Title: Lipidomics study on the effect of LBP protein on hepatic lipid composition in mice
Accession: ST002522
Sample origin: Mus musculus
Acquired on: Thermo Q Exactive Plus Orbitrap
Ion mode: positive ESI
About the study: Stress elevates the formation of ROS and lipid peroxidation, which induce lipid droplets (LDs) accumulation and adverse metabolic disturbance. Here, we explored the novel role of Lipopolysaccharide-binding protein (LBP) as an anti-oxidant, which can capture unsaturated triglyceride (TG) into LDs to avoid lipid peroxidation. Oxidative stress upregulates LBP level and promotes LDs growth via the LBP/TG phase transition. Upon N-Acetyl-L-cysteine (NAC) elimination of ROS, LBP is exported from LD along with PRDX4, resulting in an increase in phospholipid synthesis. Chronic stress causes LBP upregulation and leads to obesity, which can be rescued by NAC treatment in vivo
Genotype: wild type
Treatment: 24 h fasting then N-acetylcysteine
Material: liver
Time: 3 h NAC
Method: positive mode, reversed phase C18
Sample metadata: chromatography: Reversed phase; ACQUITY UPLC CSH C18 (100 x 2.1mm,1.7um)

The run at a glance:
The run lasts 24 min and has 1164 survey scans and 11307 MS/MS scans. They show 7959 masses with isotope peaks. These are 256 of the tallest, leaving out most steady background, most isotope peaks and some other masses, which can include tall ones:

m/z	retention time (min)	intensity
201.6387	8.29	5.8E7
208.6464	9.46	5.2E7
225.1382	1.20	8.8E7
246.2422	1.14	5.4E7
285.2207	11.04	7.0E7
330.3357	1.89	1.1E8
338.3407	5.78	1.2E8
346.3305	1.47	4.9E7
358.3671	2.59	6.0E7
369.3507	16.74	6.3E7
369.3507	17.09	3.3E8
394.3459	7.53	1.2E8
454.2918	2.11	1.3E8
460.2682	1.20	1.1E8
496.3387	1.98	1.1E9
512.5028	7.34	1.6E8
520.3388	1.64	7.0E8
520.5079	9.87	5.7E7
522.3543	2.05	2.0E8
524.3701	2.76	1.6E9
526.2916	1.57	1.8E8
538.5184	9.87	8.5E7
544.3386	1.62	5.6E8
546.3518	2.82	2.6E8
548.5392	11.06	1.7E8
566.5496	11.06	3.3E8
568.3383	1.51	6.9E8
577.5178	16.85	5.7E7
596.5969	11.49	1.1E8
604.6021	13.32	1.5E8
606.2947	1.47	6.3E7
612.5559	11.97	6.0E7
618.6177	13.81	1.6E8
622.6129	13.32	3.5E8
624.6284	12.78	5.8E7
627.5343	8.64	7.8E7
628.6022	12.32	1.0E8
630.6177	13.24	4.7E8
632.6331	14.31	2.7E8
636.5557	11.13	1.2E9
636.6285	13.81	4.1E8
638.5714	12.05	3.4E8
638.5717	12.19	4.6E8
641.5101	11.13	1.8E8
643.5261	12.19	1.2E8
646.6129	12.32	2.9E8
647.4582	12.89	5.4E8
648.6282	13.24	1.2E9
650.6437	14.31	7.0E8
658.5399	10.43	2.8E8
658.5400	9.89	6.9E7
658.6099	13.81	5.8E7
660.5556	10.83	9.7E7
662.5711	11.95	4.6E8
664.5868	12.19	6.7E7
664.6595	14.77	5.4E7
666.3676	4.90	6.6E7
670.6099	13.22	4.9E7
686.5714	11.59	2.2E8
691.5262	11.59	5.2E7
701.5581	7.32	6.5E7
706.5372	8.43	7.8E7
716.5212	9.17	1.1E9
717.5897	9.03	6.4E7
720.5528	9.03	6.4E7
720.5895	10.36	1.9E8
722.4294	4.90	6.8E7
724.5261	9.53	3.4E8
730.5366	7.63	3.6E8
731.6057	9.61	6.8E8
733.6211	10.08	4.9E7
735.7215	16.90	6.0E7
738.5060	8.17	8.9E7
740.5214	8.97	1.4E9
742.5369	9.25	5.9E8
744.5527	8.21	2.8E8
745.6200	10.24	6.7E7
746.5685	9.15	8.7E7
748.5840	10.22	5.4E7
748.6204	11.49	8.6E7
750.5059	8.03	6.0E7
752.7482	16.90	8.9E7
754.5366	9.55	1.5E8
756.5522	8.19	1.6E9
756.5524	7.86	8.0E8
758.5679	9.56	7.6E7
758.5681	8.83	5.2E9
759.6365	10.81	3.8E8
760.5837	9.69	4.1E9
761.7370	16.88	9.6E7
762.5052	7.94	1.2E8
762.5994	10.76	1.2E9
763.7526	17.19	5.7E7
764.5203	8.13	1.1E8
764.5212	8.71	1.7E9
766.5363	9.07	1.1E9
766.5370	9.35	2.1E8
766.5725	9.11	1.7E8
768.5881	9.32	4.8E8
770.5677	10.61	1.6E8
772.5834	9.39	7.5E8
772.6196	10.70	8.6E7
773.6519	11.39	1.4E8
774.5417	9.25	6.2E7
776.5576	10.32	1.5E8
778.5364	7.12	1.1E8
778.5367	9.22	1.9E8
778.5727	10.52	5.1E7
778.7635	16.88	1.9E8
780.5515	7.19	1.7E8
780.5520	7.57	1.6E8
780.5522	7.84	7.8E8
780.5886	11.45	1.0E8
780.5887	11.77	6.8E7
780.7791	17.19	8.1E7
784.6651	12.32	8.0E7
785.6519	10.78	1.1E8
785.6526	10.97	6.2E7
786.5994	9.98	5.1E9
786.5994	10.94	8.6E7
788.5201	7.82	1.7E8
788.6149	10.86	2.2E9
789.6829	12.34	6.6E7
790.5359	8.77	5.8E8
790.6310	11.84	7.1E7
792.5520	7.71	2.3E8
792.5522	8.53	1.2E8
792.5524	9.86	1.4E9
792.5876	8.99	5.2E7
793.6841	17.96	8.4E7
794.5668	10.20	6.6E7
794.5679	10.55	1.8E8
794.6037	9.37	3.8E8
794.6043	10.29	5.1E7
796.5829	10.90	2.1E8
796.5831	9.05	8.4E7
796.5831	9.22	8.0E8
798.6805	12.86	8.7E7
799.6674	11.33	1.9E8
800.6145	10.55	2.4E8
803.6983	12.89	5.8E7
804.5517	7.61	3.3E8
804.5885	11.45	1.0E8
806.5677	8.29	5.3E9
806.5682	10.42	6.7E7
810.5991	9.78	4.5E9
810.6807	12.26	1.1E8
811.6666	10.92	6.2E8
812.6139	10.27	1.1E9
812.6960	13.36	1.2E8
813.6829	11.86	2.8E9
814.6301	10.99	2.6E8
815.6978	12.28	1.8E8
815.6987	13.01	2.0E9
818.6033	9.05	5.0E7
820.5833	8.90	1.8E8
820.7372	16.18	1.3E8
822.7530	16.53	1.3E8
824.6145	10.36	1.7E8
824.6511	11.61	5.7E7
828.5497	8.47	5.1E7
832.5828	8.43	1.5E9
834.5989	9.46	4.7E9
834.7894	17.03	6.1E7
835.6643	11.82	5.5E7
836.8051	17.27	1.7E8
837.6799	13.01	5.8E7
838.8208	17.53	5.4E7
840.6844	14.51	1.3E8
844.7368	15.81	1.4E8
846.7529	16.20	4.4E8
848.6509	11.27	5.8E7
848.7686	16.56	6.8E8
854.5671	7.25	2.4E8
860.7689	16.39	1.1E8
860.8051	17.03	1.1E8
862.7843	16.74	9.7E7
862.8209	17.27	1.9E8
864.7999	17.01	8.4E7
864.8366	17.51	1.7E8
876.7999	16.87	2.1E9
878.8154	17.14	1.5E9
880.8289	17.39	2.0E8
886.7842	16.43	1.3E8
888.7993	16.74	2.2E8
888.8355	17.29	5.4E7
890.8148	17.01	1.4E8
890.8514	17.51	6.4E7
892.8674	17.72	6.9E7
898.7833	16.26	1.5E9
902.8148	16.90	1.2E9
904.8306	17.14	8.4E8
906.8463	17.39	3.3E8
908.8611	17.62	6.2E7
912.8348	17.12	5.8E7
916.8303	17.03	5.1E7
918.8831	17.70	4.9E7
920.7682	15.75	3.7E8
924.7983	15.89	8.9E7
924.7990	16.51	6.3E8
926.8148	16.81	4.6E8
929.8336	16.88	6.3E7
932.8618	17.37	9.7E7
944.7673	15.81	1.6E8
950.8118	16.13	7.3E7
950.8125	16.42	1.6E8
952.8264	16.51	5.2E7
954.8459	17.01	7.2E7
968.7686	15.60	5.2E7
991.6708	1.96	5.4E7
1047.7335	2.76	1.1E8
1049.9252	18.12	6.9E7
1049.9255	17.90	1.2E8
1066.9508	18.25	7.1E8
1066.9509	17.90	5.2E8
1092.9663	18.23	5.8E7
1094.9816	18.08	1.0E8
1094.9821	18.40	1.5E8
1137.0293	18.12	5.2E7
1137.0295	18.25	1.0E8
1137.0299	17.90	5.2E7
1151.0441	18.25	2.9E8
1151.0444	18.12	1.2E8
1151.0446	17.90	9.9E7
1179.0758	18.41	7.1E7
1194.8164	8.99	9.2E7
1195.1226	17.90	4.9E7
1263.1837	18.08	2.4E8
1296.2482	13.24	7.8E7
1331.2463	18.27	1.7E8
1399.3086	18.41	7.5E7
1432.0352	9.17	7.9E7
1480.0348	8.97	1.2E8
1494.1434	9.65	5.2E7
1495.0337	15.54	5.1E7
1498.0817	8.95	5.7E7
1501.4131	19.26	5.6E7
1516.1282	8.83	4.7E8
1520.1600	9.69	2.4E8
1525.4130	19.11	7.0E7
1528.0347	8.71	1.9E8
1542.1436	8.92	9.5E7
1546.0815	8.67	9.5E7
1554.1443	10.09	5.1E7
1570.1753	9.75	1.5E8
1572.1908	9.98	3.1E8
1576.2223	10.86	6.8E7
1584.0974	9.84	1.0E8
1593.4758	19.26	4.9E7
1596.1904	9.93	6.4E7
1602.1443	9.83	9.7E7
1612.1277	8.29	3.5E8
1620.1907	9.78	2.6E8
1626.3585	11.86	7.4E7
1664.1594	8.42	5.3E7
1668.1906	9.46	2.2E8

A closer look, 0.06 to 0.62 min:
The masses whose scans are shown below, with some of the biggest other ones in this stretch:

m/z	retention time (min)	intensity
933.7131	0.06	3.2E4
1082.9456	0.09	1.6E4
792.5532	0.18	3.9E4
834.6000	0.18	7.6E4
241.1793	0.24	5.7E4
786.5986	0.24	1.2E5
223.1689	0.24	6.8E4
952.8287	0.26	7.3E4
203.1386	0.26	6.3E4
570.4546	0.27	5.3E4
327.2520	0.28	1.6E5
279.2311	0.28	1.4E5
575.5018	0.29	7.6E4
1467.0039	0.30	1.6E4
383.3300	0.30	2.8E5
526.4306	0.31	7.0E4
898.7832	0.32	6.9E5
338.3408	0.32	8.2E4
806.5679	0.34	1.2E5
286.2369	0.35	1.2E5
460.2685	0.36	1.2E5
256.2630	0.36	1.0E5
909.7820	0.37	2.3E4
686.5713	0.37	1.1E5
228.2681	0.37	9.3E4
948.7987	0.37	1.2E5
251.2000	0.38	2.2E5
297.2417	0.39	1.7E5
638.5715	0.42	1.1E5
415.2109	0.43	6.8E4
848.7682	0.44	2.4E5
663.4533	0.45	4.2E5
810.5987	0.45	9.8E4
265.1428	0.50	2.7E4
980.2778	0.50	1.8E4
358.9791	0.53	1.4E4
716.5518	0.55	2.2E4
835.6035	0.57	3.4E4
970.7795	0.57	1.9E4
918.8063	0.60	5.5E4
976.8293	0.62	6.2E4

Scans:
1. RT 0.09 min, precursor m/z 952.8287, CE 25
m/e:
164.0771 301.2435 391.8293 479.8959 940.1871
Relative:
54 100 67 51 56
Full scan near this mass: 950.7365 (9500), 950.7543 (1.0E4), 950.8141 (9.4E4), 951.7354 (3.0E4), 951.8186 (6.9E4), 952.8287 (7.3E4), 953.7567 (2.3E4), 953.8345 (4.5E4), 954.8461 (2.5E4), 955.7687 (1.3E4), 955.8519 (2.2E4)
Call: Tentative composition C59H111NNaO6+. Another ion of the same compound would help confirm this.

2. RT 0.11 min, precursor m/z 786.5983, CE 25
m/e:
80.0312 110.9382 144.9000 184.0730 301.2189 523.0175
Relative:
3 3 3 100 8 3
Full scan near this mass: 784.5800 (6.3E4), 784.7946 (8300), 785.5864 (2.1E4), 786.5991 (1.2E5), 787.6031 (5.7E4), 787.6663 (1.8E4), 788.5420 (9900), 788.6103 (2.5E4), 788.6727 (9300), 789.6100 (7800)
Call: Fragments are those of a phosphatidylcholine. Mass fits PC 36:2, C44H84NO8P, as [M+H]+. Sum composition; the individual chains are not resolved.
Peak formulas, by exact mass:
  184.0730: C5H15NO4P+

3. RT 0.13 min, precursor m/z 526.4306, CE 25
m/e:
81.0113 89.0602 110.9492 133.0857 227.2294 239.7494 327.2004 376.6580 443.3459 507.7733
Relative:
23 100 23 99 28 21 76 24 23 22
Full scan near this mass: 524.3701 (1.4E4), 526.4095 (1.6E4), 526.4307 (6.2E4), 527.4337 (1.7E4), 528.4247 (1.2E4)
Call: Ion formula C27H60NO8+; adduct and structure open. A better scan would help confirm this.

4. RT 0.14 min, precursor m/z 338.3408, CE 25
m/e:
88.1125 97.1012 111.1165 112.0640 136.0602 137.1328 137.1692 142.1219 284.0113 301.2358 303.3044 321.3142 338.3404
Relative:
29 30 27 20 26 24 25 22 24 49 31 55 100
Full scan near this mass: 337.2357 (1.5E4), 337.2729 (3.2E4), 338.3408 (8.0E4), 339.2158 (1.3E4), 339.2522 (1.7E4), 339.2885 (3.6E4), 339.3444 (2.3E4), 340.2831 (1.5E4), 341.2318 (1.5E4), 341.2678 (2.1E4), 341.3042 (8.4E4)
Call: C22H44NO+; most likely C22H43NO as [M+H]+. No structure assigned.

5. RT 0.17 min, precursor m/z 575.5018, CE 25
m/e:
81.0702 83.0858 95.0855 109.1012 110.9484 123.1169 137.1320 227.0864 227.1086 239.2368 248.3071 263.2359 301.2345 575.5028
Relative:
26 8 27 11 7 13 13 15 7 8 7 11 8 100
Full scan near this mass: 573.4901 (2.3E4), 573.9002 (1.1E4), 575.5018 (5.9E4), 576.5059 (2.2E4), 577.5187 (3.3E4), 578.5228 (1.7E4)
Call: C37H67O4+; most likely C37H68O5 as [M+H-H2O]+. No structure assigned. A better scan would help confirm this. Estimated probability 0.89.
Peak formulas, by exact mass:
  575.5028: C37H67O4+ precursor
  239.2368: C16H31O+
  137.1320: C10H17+
  123.1169: C9H15+
  109.1012: C8H13+
  95.0855: C7H11+
  83.0858: C6H11+
  81.0702: C6H9+

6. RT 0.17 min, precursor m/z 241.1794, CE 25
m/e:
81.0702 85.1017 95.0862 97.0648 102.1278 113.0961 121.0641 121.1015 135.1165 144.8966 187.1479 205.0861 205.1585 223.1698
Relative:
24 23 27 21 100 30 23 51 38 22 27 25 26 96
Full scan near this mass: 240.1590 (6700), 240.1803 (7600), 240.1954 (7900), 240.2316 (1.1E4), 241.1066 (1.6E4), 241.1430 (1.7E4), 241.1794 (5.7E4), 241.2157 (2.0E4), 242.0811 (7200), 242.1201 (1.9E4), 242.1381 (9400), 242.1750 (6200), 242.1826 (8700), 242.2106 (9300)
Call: Ion formula C14H25O3+; adduct and structure open. Estimated probability 0.99.
Peak formulas, by exact mass:
  223.1698: C14H23O2+ (loss of H2O)
  205.1585: C14H21O+ (loss of 2 H2O)
  187.1479: C14H19+ (loss of 3 H2O)
  135.1165: C10H15+ (loss of C4H10O3)
  121.1015: C9H13+ (loss of C5H12O3)
  121.0641: C8H9O+
  113.0961: C7H13O+ (loss of C7H12O2)
  97.0648: C6H9O+ (loss of C8H16O2)
  95.0862: C7H11+ (loss of C7H14O3)
  85.1017: C6H13+ (loss of C8H12O3)
  81.0702: C6H9+ (loss of C8H16O3)

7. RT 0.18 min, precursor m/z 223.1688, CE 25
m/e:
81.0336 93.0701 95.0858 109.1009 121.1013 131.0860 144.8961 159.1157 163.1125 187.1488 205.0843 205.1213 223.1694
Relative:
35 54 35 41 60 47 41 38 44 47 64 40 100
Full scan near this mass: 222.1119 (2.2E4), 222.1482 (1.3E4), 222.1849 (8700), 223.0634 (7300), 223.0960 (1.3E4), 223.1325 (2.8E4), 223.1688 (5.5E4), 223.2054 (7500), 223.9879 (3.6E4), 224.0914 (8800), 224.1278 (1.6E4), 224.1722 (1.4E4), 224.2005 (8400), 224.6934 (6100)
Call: Ion formula C14H23O2+; adduct and structure open. Estimated probability 0.92. The spectrum may be mixed.
Peak formulas, by exact mass:
  223.1694: C14H23O2+ precursor
  187.1488: C14H19+ (loss of 2 H2O)
  163.1125: C11H15O+ (loss of C3H8O)
  121.1013: C9H13+ (loss of C5H10O2)
  109.1009: C8H13+ (loss of C6H10O2)
  95.0858: C7H11+ (loss of C7H12O2)
  93.0701: C7H9+ (loss of C7H14O2)
  81.0336: C5H5O+ (loss of C9H18O)
Ranked candidates for C14H22O2 [M+H]+:
  22% Rishitin, C=C(C)C1CCC2=C(C1)C(C)C(O)C(O)C2
  13% CC1(O)CCC2C(=O)CCC3C(C21)C3(C)C
  12% 5-dec-1-ynyloxolan-2-one, CCCCCCCCC#CC1CCC(=O)O1
  6% 5-(2,6,6-trimethyl-2-bicyclo[3.2.0]heptanyl)oxolan-2-one, CC1(C)CC2C1CCC2(C)C1CCC(=O)O1
  47% something else

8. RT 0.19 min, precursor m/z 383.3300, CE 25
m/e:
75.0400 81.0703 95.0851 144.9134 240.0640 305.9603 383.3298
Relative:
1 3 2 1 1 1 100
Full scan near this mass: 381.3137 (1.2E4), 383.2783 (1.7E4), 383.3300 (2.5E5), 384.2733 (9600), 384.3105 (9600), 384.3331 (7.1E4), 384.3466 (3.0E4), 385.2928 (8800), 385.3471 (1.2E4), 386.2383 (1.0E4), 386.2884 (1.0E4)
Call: Tentative composition C27H43O+.

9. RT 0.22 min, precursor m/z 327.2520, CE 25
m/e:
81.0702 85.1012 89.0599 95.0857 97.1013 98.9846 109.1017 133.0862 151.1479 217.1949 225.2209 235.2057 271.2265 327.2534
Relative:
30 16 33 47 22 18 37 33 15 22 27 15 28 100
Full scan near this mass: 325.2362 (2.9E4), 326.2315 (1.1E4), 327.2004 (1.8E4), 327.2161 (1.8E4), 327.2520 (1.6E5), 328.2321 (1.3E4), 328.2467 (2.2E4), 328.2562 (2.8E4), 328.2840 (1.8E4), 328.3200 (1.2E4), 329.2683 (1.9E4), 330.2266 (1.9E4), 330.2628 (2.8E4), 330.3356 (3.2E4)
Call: Tentative composition C19H35O4+. Estimated probability 0.81.
Peak formulas, by exact mass:
  327.2534: C19H35O4+ precursor
  271.2265: C16H31O3+ (loss of C3H4O)
  235.2057: C16H27O+ (loss of C3H8O3)
  225.2209: C15H29O+ (loss of C4H6O3)
  217.1949: C16H25+
  151.1479: C11H19+ (loss of C8H16O4)
  109.1017: C8H13+
  97.1013: C7H13+
  95.0857: C7H11+
  85.1012: C6H13+
  81.0702: C6H9+

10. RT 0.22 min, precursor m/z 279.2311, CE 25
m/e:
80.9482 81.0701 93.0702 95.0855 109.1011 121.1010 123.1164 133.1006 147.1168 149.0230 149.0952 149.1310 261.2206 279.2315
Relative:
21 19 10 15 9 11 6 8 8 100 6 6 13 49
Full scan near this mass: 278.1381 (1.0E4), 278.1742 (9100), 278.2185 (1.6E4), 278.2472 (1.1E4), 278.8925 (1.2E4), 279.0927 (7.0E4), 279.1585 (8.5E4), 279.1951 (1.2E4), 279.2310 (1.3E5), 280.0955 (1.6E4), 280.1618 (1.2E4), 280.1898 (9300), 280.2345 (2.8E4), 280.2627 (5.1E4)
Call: Ion formula C18H31O2+; adduct and structure open. The spectrum may be mixed.

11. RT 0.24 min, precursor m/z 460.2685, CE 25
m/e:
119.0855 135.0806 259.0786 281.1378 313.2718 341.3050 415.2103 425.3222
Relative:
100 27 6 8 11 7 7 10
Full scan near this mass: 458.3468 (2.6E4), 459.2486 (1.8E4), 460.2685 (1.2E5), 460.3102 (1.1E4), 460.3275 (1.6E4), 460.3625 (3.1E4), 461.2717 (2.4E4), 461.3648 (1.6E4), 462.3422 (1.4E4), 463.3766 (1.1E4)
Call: Tentative composition C26H38NO6+. A better scan would help confirm this. Estimated probability 0.80.
Peak formulas, by exact mass:
  281.1378: C15H21O5+ (loss of C11H17NO)
  135.0806: C9H11O+
  119.0855: C9H11+

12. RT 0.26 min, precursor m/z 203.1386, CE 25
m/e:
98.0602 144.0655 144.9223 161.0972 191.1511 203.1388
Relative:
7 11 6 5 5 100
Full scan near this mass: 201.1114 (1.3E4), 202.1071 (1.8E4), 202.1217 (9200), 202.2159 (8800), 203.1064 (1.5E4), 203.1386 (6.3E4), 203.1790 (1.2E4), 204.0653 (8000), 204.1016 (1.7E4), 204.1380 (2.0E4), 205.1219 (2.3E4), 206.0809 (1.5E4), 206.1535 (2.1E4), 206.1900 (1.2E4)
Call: Ion formula C9H19N2O3+; adduct and structure open. Estimated probability 0.95.
Peak formulas, by exact mass:
  203.1388: C9H19N2O3+ precursor
  144.0655: C6H10NO3+ (loss of C3H9N)
  98.0602: C5H8NO+ (loss of C4H11NO2)

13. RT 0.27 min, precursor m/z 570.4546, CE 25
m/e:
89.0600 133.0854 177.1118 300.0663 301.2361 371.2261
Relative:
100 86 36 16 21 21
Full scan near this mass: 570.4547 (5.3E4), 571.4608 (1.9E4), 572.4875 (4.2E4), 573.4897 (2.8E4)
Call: C29H64NO9+; most likely C29H60O9 as [M+NH4]+. No structure assigned. Estimated probability 0.94. Likely class: Organooxygen compounds.
Peak formulas, by exact mass:
  177.1118: C8H17O4+
  133.0854: C6H13O3+
  89.0600: C4H9O2+
Ranked candidates for C29H60O9 [M+NH4]+:
  26% CCCCCCCCCCCC(C)OCCOCCOCCOCCOCCOCCOCCOCCO
  14% CCCCCCCCCCCCCOCCOCCOCCOCCOCCOCCOCCOCCO
  4% CCCCCCCCCCC(CC)OCCOCCOCCOCCOCCOCCOCCOCCO (in silico)
  3% CCCCCCC(CCCCCC)OCCOCCOCCOCCOCCOCCOCCOCCO (in silico)
  53% something else

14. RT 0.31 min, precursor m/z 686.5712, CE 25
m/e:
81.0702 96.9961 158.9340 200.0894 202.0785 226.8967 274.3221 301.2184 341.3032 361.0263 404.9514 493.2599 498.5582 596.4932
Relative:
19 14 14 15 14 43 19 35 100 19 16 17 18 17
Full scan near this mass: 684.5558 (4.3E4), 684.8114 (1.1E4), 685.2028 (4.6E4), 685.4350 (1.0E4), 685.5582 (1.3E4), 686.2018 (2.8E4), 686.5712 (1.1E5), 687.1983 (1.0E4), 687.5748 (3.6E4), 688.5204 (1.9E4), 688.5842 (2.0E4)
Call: Tentative composition C43H76NO5+. A better scan would help confirm this.

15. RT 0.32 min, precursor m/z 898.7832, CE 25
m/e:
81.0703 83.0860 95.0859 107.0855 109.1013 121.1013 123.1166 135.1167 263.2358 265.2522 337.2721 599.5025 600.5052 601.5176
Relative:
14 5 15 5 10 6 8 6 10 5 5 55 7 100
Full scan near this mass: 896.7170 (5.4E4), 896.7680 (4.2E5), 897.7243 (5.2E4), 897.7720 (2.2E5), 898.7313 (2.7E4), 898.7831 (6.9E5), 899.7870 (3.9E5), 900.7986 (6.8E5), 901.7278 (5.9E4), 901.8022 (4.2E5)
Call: triacylglycerol; TG 54:5; C57H100O6; [M+NH4]+. Sum composition; the individual chains are not resolved.
Peak formulas, by exact mass:
  601.5176: C39H69O4+
  599.5025: C39H67O4+
  265.2522: C18H33O+
  135.1167: C10H15+
  123.1166: C9H15+
  121.1013: C9H13+
  109.1013: C8H13+
  107.0855: C8H11+
  95.0859: C7H11+
  83.0860: C6H11+
  81.0703: C6H9+

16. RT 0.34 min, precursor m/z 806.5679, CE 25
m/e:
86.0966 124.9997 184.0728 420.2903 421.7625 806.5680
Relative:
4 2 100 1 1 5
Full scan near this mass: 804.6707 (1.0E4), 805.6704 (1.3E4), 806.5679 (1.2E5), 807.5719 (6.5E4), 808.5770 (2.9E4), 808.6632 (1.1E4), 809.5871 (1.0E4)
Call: phosphatidylcholine; PC 38:6; C46H80NO8P; [M+H]+.
Peak formulas, by exact mass:
  806.5680: C46H81NO8P+ precursor
  184.0728: C5H15NO4P+
  86.0966: C5H12N+

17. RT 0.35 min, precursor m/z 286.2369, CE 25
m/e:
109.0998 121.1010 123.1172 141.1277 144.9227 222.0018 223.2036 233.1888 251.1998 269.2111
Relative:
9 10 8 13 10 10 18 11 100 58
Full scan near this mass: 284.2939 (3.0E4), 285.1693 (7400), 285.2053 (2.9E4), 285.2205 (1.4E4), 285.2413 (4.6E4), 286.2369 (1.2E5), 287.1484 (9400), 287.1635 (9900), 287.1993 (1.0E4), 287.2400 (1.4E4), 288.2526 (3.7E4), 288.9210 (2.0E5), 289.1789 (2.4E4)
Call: C16H32NO3+; most likely C16H28O3 as [M+NH4]+. No structure assigned. Estimated probability 0.83.
Peak formulas, by exact mass:
  269.2111: C16H29O3+ (loss of NH3)
  251.1998: C16H27O2+ (loss of H2O + NH3)
  141.1277: C9H17O+ (loss of C7H15NO2)
  123.1172: C9H15+ (loss of C7H17NO3)
  121.1010: C9H13+

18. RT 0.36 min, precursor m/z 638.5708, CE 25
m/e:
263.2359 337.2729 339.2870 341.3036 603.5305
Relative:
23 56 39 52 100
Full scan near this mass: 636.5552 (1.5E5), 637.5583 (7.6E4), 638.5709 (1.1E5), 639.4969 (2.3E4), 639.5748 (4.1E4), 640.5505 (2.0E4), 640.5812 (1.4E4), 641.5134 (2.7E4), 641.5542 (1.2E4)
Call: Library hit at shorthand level: DG 18:0_18:2 | C39H72O5 | [M+NH4]+. Chain lengths come from the fragments; sn-positions and double-bond positions are open.
Peak formulas, by exact mass:
  337.2729: C21H37O3+

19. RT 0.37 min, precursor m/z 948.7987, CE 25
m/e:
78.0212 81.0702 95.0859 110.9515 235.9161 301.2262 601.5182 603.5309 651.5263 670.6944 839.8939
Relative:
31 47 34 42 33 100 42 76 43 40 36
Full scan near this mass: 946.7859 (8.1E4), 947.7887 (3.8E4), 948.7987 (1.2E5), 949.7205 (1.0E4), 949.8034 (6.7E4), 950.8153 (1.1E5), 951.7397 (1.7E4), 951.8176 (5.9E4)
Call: Ion formula C59H107NNaO6+; adduct and structure open. Another ion of the same compound would help confirm this. Estimated probability 0.92.
Peak formulas, by exact mass:
  603.5309: C37H72NaO4+
  95.0859: C7H11+
  81.0702: C6H9+

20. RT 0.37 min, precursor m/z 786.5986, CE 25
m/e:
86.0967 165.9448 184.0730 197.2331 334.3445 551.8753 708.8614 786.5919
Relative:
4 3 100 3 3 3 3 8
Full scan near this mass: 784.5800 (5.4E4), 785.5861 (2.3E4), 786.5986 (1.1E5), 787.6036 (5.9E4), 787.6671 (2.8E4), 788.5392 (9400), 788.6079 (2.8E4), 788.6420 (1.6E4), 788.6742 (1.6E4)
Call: Fragments are those of a phosphatidylcholine. Mass fits PC 36:2, C44H84NO8P, as [M+H]+.
Peak formulas, by exact mass:
  184.0730: C5H15NO4P+
  86.0967: C5H12N+

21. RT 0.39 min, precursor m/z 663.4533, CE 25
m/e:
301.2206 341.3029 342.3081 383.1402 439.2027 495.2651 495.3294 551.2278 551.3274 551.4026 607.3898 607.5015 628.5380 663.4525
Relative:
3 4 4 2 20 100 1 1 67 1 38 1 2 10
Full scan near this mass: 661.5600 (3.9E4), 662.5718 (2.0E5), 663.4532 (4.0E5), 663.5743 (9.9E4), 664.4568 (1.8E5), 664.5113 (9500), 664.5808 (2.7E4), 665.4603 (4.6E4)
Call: Tris(2,4-di-tert-butylphenyl)phosphate, C42H63O4P, [M+H]+, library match (level 2). SMILES CC(C)(C)c1ccc(OP(=O)(Oc2ccc(C(C)(C)C)cc2C(C)(C)C)Oc2ccc(C(C)(C)C)cc2C(C)(C)C)c(C(C)(C)C)c1.
Peak formulas, by exact mass:
  663.4525: C42H64O4P+ precursor
  607.3898: C38H56O4P+ (loss of C4H8)
  551.3274: C34H48O4P+ (loss of C8H16)
  495.2651: C30H40O4P+ (loss of C12H24)
  439.2027: C26H32O4P+
  383.1402: C22H24O4P+

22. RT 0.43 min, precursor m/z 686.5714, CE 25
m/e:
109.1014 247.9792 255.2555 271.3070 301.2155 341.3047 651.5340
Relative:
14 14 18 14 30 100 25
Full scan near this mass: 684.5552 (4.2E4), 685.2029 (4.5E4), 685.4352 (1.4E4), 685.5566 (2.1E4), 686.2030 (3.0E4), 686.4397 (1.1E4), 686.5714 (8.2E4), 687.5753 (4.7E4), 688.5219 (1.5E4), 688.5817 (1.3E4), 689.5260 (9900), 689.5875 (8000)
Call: Tentative composition C43H76NO5+.
Peak formulas, by exact mass:
  651.5340: C43H71O4+ (loss of H2O + NH3)
  341.3047: C21H41O3+
  301.2155: C20H29O2+
  109.1014: C8H13+

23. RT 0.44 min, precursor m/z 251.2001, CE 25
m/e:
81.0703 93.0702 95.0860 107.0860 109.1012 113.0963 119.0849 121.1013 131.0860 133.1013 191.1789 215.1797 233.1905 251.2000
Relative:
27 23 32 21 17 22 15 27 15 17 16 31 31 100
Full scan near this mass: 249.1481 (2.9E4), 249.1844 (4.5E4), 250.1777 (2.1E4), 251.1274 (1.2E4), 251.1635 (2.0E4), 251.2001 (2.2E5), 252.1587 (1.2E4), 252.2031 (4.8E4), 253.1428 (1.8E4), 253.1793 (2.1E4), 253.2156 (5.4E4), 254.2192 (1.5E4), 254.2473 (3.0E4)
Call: Ion formula C16H27O2+; adduct and structure open. Estimated probability 1.00.
Peak formulas, by exact mass:
  251.2000: C16H27O2+ precursor
  233.1905: C16H25O+ (loss of H2O)
  215.1797: C16H23+ (loss of 2 H2O)
  191.1789: C14H23+ (loss of C2H4O2)
  133.1013: C10H13+ (loss of C6H14O2)
  131.0860: C10H11+
  121.1013: C9H13+ (loss of C7H14O2)
  119.0849: C9H11+ (loss of C7H16O2)
  113.0963: C7H13O+ (loss of C9H14O)
  109.1012: C8H13+ (loss of C8H14O2)
  107.0860: C8H11+ (loss of C8H16O2)
  95.0860: C7H11+ (loss of C9H16O2)
  93.0702: C7H9+ (loss of C9H18O2)
  81.0703: C6H9+ (loss of C10H18O2)

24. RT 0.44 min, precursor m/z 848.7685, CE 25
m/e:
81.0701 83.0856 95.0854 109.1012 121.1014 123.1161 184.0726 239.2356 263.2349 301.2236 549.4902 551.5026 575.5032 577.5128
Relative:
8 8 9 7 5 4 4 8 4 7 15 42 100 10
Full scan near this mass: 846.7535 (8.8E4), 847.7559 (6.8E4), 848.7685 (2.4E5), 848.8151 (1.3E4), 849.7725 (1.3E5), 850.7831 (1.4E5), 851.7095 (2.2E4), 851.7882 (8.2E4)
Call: Lipid: TG 50:2 (C53H98O6, [M+NH4]+).
Peak formulas, by exact mass:
  575.5032: C37H67O4+
  551.5026: C35H67O4+
  549.4902: C35H65O4+
  123.1161: C9H15+
  121.1014: C9H13+
  109.1012: C8H13+
  95.0854: C7H11+
  83.0856: C6H11+
  81.0701: C6H9+

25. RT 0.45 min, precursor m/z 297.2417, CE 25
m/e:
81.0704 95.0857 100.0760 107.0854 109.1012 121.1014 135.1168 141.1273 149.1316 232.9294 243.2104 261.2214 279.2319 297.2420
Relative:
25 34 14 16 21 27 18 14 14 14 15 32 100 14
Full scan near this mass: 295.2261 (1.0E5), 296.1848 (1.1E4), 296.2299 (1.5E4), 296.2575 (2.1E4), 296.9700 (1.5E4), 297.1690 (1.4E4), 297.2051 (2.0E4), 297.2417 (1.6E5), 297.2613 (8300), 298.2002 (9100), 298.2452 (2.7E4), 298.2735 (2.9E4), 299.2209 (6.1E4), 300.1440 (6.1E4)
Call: Ion formula C18H33O3+; adduct and structure open. Estimated probability 1.00.
Peak formulas, by exact mass:
  297.2420: C18H33O3+ precursor
  279.2319: C18H31O2+ (loss of H2O)
  261.2214: C18H29O+ (loss of 2 H2O)
  243.2104: C18H27+ (loss of 3 H2O)
  141.1273: C9H17O+ (loss of C9H16O2)
  135.1168: C10H15+ (loss of C8H18O3)
  121.1014: C9H13+ (loss of C9H20O3)
  109.1012: C8H13+ (loss of C10H20O3)
  107.0854: C8H11+ (loss of C10H22O3)
  95.0857: C7H11+
  81.0704: C6H9+

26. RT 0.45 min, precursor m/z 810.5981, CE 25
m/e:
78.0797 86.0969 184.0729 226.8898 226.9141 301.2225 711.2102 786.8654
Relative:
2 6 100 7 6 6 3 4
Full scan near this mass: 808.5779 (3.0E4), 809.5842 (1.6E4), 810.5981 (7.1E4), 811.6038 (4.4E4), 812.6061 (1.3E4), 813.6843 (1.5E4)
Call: Level 3: PC 38:4 | C46H84NO8P | [M+H]+.
Peak formulas, by exact mass:
  184.0729: C5H15NO4P+
  86.0969: C5H12N+

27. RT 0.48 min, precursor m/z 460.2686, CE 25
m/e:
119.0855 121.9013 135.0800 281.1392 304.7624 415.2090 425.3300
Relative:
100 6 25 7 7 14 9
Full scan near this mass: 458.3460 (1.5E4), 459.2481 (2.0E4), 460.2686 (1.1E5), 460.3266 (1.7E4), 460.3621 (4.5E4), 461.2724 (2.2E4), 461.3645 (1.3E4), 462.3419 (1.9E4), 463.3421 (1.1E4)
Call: Tentative composition C26H38NO6+. A better scan would help confirm this. Estimated probability 0.85.
Peak formulas, by exact mass:
  281.1392: C15H21O5+ (loss of C11H17NO)
  135.0800: C9H11O+
  119.0855: C9H11+

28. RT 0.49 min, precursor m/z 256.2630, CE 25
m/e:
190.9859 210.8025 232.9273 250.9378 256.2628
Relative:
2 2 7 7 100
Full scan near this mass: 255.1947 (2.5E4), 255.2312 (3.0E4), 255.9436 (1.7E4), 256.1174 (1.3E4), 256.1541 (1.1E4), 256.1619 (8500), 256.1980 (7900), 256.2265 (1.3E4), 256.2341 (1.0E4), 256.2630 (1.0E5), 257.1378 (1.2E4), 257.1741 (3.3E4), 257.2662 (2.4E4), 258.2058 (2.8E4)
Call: Tentative composition C16H34NO+.

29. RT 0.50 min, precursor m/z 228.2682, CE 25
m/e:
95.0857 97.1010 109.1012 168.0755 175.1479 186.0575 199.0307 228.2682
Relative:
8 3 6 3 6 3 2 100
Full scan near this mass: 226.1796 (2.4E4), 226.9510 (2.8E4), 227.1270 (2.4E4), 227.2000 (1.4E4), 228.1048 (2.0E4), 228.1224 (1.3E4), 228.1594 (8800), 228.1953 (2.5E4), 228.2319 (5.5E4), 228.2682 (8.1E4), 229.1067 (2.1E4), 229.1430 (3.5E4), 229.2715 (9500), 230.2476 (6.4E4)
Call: Ion formula C15H34N+; adduct and structure open. A better scan would help confirm this. The spectrum may be mixed.

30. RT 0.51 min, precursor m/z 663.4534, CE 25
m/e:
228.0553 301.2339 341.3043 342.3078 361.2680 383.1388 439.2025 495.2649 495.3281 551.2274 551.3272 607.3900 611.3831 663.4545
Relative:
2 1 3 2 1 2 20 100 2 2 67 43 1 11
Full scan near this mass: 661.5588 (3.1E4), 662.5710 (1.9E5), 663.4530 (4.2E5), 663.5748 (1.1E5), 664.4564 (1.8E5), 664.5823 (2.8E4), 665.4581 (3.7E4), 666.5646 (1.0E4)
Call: Putatively Tris(2,4-di-tert-butylphenyl)phosphate (C42H63O4P, [M+H]+): CC(C)(C)c1ccc(OP(=O)(Oc2ccc(C(C)(C)C)cc2C(C)(C)C)Oc2ccc(C(C)(C)C)cc2C(C)(C)C)c(C(C)(C)C)c1.
Peak formulas, by exact mass:
  663.4545: C42H64O4P+ precursor
  607.3900: C38H56O4P+ (loss of C4H8)
  551.3272: C34H48O4P+ (loss of C8H16)
  495.2649: C30H40O4P+ (loss of C12H24)
  439.2025: C26H32O4P+

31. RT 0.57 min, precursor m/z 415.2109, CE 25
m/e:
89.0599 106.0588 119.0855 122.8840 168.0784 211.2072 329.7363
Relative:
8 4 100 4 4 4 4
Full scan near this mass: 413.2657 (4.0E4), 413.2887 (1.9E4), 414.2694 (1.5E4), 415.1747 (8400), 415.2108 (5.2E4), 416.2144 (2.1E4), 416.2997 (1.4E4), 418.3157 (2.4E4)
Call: Tentative composition C24H31O6+. Estimated probability 0.50.
Peak formulas, by exact mass:
  119.0855: C9H11+
Ranked candidates for C24H30O6 [M+H]+:
  22% Dimethyldibenzylidene sorbitol, Cc1ccc(C2OC3COC(c4ccc(C)c(C)c4)OC3C(C(O)CO)O2)cc1C
  4% CCc1ccc(C2OC3COC(c4ccc(CC)cc4)OC3C(C(O)CO)O2)cc1
  74% something else

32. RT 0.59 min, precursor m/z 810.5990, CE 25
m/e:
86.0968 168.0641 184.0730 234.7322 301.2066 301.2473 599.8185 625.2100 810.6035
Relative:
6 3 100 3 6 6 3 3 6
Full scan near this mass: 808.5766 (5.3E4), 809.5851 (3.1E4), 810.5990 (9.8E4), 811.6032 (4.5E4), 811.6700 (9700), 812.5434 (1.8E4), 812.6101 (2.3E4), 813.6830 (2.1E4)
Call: PC 38:4, C46H84NO8P, [M+H]+; phosphatidylcholine by its class-specific fragments.
Peak formulas, by exact mass:
  810.6035: C46H85NO8P+ precursor
  184.0730: C5H15NO4P+
  86.0968: C5H12N+

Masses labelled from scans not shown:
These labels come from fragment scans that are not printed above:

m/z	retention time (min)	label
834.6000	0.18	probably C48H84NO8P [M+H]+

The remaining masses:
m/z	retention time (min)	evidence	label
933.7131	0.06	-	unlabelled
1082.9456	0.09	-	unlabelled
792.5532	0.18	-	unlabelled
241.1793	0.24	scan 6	C14H25O3+
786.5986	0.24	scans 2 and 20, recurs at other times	PC 36:2, C44H84NO8P [M+H]+ (perhaps background, or a peak's tail)
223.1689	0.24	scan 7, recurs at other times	C14H23O2+ (the spectrum may be mixed) (perhaps background, or a peak's tail)
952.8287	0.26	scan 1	tentatively C59H111NNaO6+
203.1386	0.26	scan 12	C9H19N2O3+
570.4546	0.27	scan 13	probably C29H60O9 [M+NH4]+
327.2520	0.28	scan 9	tentatively C19H35O4+
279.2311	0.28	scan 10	probably C18H31O2+ (the spectrum may be mixed)
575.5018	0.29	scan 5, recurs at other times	probably C37H68O5 [M+H-H2O]+ (perhaps background, or a peak's tail)
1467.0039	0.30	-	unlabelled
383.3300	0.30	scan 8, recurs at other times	tentatively C27H43O+ (perhaps background, or a peak's tail)
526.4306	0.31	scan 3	probably C27H60NO8+
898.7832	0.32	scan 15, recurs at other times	TG 54:5, C57H100O6 [M+NH4]+ (perhaps background, or a peak's tail)
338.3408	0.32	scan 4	probably C22H43NO [M+H]+
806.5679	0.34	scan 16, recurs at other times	PC 38:6, C46H80NO8P [M+H]+ (perhaps background, or a peak's tail)
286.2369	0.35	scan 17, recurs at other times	probably C16H28O3 [M+NH4]+ (perhaps background, or a peak's tail)
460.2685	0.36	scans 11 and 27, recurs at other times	tentatively C26H38NO6+ (perhaps background, or a peak's tail)
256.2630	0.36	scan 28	tentatively C16H34NO+
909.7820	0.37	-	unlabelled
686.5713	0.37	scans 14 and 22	tentatively C43H76NO5+
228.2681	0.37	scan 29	probably C15H34N+ (the spectrum may be mixed)
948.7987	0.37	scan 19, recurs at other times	probably C59H107NNaO6+ (perhaps background, or a peak's tail)
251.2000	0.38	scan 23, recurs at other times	C16H27O2+ (perhaps background, or a peak's tail)
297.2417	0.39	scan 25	C18H33O3+
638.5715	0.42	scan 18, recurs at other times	putatively DG 18:0_18:2, C39H72O5 [M+NH4]+ (perhaps background, or a peak's tail)
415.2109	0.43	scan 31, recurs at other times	tentatively C24H31O6+ (perhaps background, or a peak's tail)
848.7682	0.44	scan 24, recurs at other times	TG 50:2, C53H98O6 [M+NH4]+ (perhaps background, or a peak's tail)
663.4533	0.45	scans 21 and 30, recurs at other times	putatively Tris(2,4-di-tert-butylphenyl)phosphate, C42H63O4P [M+H]+, usually a lab contaminant (perhaps background, or a peak's tail)
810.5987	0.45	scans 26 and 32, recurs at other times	PC 38:4, C46H84NO8P [M+H]+ (perhaps background, or a peak's tail)
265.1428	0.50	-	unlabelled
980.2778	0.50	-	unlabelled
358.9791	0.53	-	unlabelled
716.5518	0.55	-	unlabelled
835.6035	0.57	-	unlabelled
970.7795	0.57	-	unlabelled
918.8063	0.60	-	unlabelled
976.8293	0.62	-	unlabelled